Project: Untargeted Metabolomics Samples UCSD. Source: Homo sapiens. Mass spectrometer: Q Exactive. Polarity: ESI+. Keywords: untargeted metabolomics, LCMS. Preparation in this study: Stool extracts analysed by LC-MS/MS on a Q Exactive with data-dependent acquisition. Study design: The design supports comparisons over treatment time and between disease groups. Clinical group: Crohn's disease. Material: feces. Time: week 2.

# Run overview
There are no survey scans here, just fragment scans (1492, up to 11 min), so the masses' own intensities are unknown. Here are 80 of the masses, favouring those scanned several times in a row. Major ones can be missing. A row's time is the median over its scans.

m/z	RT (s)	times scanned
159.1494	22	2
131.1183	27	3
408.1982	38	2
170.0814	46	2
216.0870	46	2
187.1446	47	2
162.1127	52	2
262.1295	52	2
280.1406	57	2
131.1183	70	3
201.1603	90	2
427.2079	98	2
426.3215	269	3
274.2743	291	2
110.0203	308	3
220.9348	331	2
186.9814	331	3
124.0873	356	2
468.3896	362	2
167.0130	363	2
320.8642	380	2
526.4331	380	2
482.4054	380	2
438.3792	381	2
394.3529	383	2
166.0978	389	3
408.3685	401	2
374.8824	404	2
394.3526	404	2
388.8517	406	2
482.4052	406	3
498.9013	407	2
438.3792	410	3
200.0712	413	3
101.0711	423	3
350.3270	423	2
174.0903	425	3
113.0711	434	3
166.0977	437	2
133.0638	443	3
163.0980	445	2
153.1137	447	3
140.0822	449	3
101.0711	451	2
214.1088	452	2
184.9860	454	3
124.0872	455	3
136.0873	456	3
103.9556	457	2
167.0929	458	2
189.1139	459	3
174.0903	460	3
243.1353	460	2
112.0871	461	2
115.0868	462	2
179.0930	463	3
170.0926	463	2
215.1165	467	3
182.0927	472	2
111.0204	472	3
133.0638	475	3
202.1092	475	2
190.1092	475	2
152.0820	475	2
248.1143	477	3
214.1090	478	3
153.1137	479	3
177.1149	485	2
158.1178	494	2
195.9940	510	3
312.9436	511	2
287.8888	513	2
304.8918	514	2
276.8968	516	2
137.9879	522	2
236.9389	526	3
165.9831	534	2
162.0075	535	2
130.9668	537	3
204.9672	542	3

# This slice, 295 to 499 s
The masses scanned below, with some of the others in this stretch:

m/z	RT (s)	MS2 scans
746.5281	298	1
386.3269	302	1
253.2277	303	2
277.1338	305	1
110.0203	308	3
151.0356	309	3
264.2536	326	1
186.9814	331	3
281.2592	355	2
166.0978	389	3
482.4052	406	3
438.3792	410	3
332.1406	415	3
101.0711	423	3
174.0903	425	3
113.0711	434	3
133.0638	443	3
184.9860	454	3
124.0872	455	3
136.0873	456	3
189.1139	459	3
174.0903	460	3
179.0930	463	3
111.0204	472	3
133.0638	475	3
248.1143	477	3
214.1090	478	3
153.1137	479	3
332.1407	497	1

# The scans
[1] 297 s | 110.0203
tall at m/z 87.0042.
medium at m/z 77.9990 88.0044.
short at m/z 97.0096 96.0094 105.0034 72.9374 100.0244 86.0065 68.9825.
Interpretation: Reads as inorganic or metal-containing ion. (p = 0.91)

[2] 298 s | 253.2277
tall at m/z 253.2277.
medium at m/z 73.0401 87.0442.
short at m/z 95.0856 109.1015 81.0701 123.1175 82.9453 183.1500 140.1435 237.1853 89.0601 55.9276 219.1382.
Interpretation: Ion formula probably C15H29N2O+. A better scan would help confirm this.

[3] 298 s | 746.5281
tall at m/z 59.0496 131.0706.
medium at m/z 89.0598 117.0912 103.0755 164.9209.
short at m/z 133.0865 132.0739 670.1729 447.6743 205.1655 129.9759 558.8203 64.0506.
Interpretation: C36H76NO14+; most likely C36H72O14 as [M+NH4]+. No structure assigned. (p = 0.91).
Annotated peaks:
- 133.0865 = C6H13O3+
- 131.0706 = C6H11O3+
- 117.0912 = C6H13O2+
- 103.0755 = C5H11O2+
- 89.0598 = C4H9O2+
- 59.0496 = C3H7O+
Ranked candidates for C36H72O14 [M+NH4]+:
- CC(O)COC(C)COC(C)COC(C)COC(C)COC(C)COC(C)COC(C)COC(C)COC(C)COC(C)COCCC(=O)O: 0.15
- none of these: 0.85

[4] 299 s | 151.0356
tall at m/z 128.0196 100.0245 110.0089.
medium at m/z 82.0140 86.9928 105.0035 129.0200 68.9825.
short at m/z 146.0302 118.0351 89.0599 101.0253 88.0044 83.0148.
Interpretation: Reads as magnesium adduct ion (MgC5H7N2O2+). (p = 0.79)

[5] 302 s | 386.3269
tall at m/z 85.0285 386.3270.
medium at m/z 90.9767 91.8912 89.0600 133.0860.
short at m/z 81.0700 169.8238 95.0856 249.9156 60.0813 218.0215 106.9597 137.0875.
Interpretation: The ion is C22H44NO4+. (p = 0.94).
Annotated peaks:
- 386.3270 = C22H44NO4+ precursor
- 95.0856 = C7H11+
- 85.0285 = C4H5O2+
- 81.0700 = C6H9+
- 60.0813 = C3H10N+

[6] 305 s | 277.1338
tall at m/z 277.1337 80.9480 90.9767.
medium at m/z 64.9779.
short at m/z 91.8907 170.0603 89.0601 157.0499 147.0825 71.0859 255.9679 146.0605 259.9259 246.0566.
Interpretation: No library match. No confident formula. Fragments with one fitting formula: 71.0859 C5H11+.

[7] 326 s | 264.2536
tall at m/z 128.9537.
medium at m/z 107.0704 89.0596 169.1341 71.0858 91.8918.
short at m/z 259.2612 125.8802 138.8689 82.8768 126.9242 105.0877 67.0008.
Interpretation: The ion is C14H34NO3+. A better scan would help confirm this. Some main peaks are unassigned, so the spectrum may be mixed.

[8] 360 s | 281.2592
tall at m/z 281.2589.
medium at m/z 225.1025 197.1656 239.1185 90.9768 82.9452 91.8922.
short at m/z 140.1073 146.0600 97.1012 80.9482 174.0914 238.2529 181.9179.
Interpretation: Ion formula probably C17H33N2O+. A better scan would help confirm this.

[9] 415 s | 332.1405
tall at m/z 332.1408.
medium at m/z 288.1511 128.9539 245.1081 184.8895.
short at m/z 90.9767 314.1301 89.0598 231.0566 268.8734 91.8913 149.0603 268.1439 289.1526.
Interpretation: C17H19FN3O3+; most likely C17H18FN3O3 as [M+H]+. No structure assigned.

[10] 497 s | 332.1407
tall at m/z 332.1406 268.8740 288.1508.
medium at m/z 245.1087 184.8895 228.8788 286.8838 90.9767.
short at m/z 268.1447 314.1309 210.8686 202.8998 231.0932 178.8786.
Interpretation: C17H19FN3O3+; most likely C17H18FN3O3 as [M+H]+. No structure assigned.

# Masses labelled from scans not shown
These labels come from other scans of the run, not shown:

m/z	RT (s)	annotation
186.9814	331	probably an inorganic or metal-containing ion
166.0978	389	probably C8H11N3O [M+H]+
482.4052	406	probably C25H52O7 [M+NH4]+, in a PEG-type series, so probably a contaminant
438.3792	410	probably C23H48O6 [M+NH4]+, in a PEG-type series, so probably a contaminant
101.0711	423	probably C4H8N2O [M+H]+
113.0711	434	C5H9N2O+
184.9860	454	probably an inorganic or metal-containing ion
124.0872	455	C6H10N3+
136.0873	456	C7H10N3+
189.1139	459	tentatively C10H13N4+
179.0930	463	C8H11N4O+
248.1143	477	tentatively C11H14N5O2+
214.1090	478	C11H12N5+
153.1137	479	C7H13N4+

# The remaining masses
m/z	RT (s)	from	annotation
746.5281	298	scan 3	probably C36H72O14 [M+NH4]+
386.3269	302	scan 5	C22H44NO4+
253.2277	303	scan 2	tentatively C15H29N2O+
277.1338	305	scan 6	unassigned
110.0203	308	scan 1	probably an inorganic or metal-containing ion
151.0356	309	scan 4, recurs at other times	probably a magnesium adduct ion (perhaps background, or a peak's tail)
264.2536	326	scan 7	probably C14H34NO3+ (the spectrum may be mixed)
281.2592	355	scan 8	tentatively C17H33N2O+
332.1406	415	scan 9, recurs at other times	probably C17H18FN3O3 [M+H]+ (perhaps background, or a peak's tail)
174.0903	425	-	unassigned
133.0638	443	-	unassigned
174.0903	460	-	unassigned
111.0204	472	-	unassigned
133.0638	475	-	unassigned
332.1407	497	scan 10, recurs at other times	probably C17H18FN3O3 [M+H]+ (perhaps background, or a peak's tail)